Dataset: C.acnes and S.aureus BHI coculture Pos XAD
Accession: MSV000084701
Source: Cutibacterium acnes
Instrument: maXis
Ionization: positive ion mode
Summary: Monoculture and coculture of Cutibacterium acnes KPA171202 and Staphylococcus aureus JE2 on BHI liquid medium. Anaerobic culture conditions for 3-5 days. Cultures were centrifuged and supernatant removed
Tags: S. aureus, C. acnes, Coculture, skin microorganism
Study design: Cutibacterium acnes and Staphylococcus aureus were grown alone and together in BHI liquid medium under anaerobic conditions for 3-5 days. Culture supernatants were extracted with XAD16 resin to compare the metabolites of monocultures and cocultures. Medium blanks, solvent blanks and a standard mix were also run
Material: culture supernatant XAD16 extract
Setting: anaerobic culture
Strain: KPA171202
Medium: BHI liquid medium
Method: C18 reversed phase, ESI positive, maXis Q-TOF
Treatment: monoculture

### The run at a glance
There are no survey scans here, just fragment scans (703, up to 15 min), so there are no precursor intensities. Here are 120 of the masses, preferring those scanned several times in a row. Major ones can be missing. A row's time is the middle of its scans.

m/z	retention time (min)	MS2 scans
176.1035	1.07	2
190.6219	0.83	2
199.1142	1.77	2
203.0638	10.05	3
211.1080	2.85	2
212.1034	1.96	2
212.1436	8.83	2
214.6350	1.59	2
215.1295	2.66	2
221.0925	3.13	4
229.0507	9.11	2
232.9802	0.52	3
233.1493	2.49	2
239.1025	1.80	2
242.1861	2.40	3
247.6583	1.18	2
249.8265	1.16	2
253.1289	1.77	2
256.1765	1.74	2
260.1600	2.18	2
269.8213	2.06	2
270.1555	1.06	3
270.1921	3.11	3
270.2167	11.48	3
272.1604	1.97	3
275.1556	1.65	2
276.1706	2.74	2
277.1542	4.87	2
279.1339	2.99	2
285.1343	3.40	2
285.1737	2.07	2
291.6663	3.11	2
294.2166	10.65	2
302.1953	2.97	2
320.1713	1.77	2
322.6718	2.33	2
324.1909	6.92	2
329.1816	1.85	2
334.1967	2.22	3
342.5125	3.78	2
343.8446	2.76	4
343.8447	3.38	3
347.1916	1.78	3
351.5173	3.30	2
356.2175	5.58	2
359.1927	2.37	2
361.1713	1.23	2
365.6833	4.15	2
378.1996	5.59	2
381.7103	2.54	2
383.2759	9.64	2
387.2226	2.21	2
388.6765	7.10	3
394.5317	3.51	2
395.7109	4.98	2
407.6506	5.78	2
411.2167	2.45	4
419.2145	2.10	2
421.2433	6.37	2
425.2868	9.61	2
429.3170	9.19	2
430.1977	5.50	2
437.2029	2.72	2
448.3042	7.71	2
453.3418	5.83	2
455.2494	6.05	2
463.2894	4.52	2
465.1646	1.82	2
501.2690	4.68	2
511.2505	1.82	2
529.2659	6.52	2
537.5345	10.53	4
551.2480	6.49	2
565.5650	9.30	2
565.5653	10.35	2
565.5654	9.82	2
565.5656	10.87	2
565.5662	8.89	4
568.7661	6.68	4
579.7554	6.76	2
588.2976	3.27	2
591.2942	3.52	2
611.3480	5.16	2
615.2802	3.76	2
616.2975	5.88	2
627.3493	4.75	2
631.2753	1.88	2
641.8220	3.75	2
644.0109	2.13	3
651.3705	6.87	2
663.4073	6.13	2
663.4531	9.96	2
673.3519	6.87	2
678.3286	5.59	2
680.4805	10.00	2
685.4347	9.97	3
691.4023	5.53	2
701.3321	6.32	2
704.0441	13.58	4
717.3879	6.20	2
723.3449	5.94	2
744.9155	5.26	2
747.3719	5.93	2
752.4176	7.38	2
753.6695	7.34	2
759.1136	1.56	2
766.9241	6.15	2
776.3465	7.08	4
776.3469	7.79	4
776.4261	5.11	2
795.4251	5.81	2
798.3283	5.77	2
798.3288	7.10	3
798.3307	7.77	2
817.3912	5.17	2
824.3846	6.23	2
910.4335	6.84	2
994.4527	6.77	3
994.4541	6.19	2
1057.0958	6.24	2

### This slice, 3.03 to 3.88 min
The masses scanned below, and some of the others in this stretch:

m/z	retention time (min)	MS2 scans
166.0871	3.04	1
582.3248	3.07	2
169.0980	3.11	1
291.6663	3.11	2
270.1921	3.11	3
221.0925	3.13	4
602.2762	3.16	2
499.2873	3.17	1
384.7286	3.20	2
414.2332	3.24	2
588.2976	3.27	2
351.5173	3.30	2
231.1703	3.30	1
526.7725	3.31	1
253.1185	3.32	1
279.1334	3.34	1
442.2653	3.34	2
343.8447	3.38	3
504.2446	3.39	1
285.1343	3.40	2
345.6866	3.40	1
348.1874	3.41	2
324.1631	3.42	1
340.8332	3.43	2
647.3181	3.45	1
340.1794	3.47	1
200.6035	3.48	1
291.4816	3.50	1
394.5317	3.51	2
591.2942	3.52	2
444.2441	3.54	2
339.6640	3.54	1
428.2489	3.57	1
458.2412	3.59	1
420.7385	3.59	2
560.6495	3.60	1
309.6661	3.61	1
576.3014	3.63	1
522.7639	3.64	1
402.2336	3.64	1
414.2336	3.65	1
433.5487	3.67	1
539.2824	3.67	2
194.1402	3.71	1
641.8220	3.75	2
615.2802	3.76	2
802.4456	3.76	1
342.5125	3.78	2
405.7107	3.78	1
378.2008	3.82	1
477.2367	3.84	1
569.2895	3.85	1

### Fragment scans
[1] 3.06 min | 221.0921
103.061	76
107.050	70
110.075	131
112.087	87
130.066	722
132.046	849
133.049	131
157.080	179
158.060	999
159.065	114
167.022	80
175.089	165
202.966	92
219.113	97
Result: Ion formula C11H13N2O3+; adduct and structure open. A better scan would help confirm this.

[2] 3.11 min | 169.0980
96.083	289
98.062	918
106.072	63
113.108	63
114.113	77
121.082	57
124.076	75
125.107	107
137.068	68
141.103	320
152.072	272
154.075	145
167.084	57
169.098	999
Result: Losses from the precursor: NH3 to 152.072, CO to 141.103, CO2 to 125.107. By mass alone: 125.107 C7H13N2+, 113.108 C6H13N2+.

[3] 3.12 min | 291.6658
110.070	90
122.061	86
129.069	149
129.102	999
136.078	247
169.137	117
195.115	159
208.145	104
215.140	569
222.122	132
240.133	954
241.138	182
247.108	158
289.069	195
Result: No confident match or formula.

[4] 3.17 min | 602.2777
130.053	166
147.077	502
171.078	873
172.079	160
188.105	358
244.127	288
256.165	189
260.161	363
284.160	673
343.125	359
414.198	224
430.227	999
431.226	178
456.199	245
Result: C24H40N7O11+; most likely C24H39N7O11 as [M+H]+. No structure assigned. Likely class: Carboxylic acids and derivatives.
Fragment ions:
  130.053 C8H6N2+•
  171.078 C10H9N3+•
  256.165 C12H22N3O3+
  456.199 C21H26N7O5+

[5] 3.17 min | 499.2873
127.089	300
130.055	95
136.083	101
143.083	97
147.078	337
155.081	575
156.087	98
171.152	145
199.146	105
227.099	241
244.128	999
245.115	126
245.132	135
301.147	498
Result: C22H39N6O7+; most likely C22H38N6O7 as [M+H]+. No structure assigned. Likely class: Polypeptides.
Fragment ions:
  147.078 C8H9N3+•
  155.081 C7H11N2O2+
  199.146 C15H19+
  244.128 C10H18N3O4+
  301.147 C7H21N6O7+
Candidates for C22H38N6O7 [M+H]+, with the chance of each:
  CC(C)C(N)C(=O)NC(C(=O)NCC(=O)N1CCCC1C(=O)NC(CCC(N)=O)C(=O)O)C(C)C (in silico): 17%
  other: 83%

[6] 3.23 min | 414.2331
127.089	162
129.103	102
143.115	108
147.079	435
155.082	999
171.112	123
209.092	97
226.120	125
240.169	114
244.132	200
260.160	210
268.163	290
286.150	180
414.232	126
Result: Ion formula C18H32N5O6+; adduct and structure open. Likely class: Polypeptides.
Fragment ions:
  147.079 C8H9N3+•
  171.112 C8H15N2O2+
  209.092 C10H13N2O3+
  240.169 C12H22N3O2+
  244.132 C15H18NO2+
  260.160 C11H22N3O4+
  286.150 C11H20N5O4+
  414.232 C18H32N5O6+ (precursor)

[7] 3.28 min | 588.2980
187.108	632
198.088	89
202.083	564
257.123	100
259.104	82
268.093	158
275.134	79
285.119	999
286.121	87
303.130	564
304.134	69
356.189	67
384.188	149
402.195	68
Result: C24H42N7O10+; most likely C24H41N7O10 as [M+H]+. No structure assigned.
Fragment ions:
  259.104 C9H15N4O5+
  275.134 C10H19N4O5+
  285.119 C11H17N4O5+
  303.130 C11H19N4O6+

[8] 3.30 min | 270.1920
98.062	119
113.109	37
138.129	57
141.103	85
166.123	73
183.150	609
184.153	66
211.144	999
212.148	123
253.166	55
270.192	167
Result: C12H24N5O2+; most likely C12H23N5O2 as [M+H]+. No structure assigned. Likely class: Carboxylic acids and derivatives. A better scan would help confirm this.
Fragment ions:
  183.150 C10H19N2O+ (loss of C2H5N3O)
  211.144 C11H19N2O2+ (loss of CH5N3)
  253.166 C12H21N4O2+ (loss of NH3)
  270.192 C12H24N5O2+ (precursor)
Candidates for C12H23N5O2 [M+H]+, with the chance of each:
  cyclo(L-Leu-Arg), CC(C)CC1NC(=O)C(CCCNC(=N)N)NC1=O: 33%
  CCC(C)C1NC(=O)C(CCCNC(=N)N)NC1=O (in silico): 7%
  other: 60%

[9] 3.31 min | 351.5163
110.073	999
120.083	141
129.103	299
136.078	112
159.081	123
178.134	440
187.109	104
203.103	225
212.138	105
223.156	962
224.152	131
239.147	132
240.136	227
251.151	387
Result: By mass alone: 129.103 C6H13N2O+.

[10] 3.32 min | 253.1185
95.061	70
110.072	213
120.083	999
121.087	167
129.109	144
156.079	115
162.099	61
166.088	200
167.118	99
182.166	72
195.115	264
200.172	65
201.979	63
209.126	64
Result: Ion formula C12H17N2O4+; adduct and structure open. A better scan would help confirm this. Much of the strong signal is not assigned to this ion.

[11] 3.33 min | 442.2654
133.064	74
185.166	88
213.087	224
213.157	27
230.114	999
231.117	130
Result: C20H36N5O6+; most likely C20H35N5O6 as [M+H]+. No structure assigned.
Fragment ions:
  133.064 C9H9O+
  213.087 C9H13N2O4+
  230.114 C9H16N3O4+
Candidates for C20H35N5O6 [M+H]+, with the chance of each:
  CCC(C)C(N)C(=O)NC(C(=O)N1CCCC1C(=O)NC(CC(N)=O)C(=O)O)C(C)C (in silico): 10%
  CC(C)CC(N)C(=O)NC(C(=O)N1CCCC1C(=O)NC(CC(N)=O)C(=O)O)C(C)C (in silico): 7%
  other: 83%

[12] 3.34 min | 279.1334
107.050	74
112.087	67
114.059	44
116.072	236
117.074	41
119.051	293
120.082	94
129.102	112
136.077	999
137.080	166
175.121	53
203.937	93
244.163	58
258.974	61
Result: Ion formula C14H19N2O4+; adduct and structure open. A better scan would help confirm this.

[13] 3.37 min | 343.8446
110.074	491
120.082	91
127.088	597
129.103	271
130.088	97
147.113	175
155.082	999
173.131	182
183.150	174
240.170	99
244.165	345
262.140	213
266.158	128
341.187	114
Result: By mass alone: 129.103 C6H13N2O+.

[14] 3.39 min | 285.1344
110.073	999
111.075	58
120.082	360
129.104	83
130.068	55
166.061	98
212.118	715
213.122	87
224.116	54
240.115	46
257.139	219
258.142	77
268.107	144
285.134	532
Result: Ion formula C15H17N4O2+; adduct and structure open. Likely class: Carboxylic acids and derivatives.
Fragment ions:
  166.061 C7H8N3O2+
  212.118 C13H14N3+ (loss of C2H3NO2)
  257.139 C14H17N4O+ (loss of CO)
  268.107 C15H14N3O2+ (loss of NH3)
  285.134 C15H17N4O2+ (precursor)
Candidates, with the chance of each:
  CYCLO(-HIS-PHE), O=C1NC(Cc2cnc[nH]2)C(=O)NC1Cc1ccccc1 as [M+H]+: 49%
  Phe-his, NC(Cc1ccccc1)C(=O)NC(Cc1cnc[nH]1)C(=O)O as [M+H-H2O]+: 14%
  other: 37%

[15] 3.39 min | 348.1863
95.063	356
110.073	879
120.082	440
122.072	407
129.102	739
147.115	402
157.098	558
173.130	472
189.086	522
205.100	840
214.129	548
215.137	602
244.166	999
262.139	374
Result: By mass alone: 129.102 C6H13N2O+.

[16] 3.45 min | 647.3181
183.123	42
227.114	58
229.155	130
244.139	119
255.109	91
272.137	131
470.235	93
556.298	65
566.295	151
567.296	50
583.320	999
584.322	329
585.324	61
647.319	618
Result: Best ion formula, uncertain: C26H47N8O9S+.

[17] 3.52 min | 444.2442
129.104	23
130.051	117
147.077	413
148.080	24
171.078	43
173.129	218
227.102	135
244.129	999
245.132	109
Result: C19H34N5O7+; most likely C19H33N5O7 as [M+H]+. No structure assigned.
Fragment ions:
  130.051 C8H6N2+•
  227.102 C10H15N2O4+
  244.129 C10H18N3O4+
Candidates for C19H33N5O7 [M+H]+, with the chance of each:
  CCC(C)C(NC(=O)C(N)CO)C(=O)N1CCCC1C(=O)NC(CCC(N)=O)C(=O)O (in silico): 13%
  CC(C)CC(NC(=O)C(N)CO)C(=O)N1CCCC1C(=O)NC(CCC(N)=O)C(=O)O (in silico): 6%
  other: 81%

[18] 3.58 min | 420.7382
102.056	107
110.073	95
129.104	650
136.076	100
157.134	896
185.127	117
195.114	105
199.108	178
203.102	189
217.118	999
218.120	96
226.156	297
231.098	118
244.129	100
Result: By mass alone: 157.134 C8H17N2O+, 136.076 C8H10NO+.

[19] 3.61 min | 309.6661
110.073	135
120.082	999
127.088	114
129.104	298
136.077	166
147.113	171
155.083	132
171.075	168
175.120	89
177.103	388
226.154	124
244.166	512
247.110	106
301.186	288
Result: Not annotated.

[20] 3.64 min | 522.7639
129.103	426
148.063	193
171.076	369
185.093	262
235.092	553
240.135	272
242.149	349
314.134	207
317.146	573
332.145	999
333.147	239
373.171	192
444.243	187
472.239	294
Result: Unknown.

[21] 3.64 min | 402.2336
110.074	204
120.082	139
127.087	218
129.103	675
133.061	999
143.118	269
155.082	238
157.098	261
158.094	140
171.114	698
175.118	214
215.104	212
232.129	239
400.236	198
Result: By mass alone: 143.118 C7H15N2O+, 127.087 C6H11N2O+.

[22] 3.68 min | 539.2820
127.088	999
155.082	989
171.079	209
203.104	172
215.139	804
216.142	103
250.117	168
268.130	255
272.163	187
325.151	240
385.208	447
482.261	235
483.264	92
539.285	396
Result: C24H39N6O8+; most likely C24H38N6O8 as [M+H]+. No structure assigned. Likely class: Polypeptides.
Fragment ions:
  171.079 C12H11O+
  203.104 C9H11N6+
  215.139 C10H19N2O3+
  250.117 C12H16N3O3+
  272.163 C17H22NO2+
  325.151 C14H21N4O5+
  385.208 C17H29N4O6+
  482.261 C22H36N5O7+ (loss of C2H3NO)
  539.285 C24H39N6O8+ (precursor)
Candidates for C24H38N6O8 [M+H]+, with the chance of each:
  CC(C)C(NC(=O)C1CCCN1C(=O)CNC(=O)C1CC(O)CN1C(=O)C1CCCN1C(=O)CN)C(=O)O (in silico): 21%
  other: 79%

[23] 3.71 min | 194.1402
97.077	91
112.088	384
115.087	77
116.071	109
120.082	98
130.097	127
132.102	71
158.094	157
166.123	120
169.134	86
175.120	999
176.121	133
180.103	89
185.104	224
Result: By mass alone: 132.102 C6H14NO2+, 115.087 C5H11N2O+, 97.077 C5H9N2+.

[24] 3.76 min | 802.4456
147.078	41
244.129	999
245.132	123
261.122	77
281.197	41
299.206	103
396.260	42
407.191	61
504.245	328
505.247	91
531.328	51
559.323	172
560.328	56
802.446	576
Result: [M+H]+ of C38H59N9O10; a weak lead is CC(NC(=O)C(N)CCCCN)C(=O)NC(C(=O)N1CCCC1C(=O)NC(Cc1ccc(O)cc1)C(=O)N1CCCC1C(=O)NC(CCC(N)=O)C(=O)O)C(C)C or something close to it. Likely class: Carboxylic acids and derivatives.
Fragment ions:
  261.122 C14H17N2O3+
  281.197 C14H25N4O2+
  299.206 C14H27N4O3+
  802.446 C38H60N9O10+ (precursor)

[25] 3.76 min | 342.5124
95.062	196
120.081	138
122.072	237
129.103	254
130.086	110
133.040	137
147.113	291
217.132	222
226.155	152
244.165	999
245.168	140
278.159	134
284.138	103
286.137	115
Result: By mass alone: 130.086 C6H12NO2+, 129.103 C6H13N2O+.

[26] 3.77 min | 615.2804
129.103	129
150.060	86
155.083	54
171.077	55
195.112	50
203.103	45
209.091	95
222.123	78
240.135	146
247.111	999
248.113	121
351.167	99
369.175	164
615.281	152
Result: C26H43N6O9S+; most likely C26H42N6O9S as [M+H]+. No structure assigned. Likely class: Polypeptides.
Fragment ions:
  195.112 C10H15N2O2+
  209.091 C10H13N2O3+
  222.123 C11H16N3O2+
  369.175 C16H25N4O6+
  615.281 C26H43N6O9S+ (precursor)
Candidates for C26H42N6O9S [M+H]+, with the chance of each:
  CSCCC(NC(=O)C1CCCN1C(=O)C(CCC(=O)O)NC(=O)C(CCCCN)NC(=O)C1CCC(=O)N1)C(=O)O (in silico): 21%
  other: 79%

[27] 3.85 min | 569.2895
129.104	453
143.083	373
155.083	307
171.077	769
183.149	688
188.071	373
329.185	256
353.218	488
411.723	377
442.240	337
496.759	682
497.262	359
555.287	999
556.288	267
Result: Best ion formula, uncertain: C25H41N6O9+. This spectrum alone may not be enough to confirm it.
Fragment ions:
  171.077 C10H9N3+•
  183.149 C10H19N2O+
  188.071 C11H10NO2+
  329.185 C19H25N2O3+
  442.240 C22H36NO8+
  497.262 C23H37N4O8+ (loss of C2H4N2O)

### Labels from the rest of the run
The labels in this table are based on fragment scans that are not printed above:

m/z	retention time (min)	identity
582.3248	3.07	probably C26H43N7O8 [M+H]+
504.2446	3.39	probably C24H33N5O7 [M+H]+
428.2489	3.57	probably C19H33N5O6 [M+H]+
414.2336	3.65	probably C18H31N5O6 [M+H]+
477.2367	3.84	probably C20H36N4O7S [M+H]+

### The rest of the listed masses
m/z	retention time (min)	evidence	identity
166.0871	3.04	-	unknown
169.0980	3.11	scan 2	unknown
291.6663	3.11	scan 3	unknown
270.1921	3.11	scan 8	probably C12H23N5O2 [M+H]+
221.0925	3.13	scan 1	probably C11H13N2O3+
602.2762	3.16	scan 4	probably C24H39N7O11 [M+H]+
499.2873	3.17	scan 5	probably C22H38N6O7 [M+H]+
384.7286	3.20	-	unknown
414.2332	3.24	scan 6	C18H32N5O6+
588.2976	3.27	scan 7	probably C24H41N7O10 [M+H]+
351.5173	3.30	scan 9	unknown
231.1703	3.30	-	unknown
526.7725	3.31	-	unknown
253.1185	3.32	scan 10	probably C12H17N2O4+ (the spectrum may be mixed)
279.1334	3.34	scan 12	probably C14H19N2O4+
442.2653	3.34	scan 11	probably C20H35N5O6 [M+H]+
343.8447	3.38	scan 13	unknown
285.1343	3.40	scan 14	C15H17N4O2+
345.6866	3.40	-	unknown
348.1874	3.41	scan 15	unknown
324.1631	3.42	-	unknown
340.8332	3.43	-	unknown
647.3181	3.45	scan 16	tentatively C26H47N8O9S+
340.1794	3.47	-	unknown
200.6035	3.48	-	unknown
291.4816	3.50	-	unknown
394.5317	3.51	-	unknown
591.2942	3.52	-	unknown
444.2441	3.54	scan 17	probably C19H33N5O7 [M+H]+
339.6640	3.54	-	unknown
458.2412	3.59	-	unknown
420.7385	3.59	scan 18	unknown
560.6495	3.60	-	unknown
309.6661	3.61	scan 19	unknown
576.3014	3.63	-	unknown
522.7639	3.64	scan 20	unknown
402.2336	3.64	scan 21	unknown
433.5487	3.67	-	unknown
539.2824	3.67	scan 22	probably C24H38N6O8 [M+H]+
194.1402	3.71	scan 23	unknown
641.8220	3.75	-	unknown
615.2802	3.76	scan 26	probably C26H42N6O9S [M+H]+
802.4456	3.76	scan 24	tentatively CC(NC(=O)C(N)CCCCN)C(=O)NC(C(=O)N1CCCC1C(=O)NC(Cc1ccc(O)cc1)C(=O)N1CCCC1C(=O)NC(CCC(N)=O)C(=O)O)C(C)C or an isomer, C38H59N9O10 [M+H]+
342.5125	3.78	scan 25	unknown
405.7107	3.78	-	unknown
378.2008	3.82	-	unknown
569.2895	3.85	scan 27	tentatively C25H41N6O9+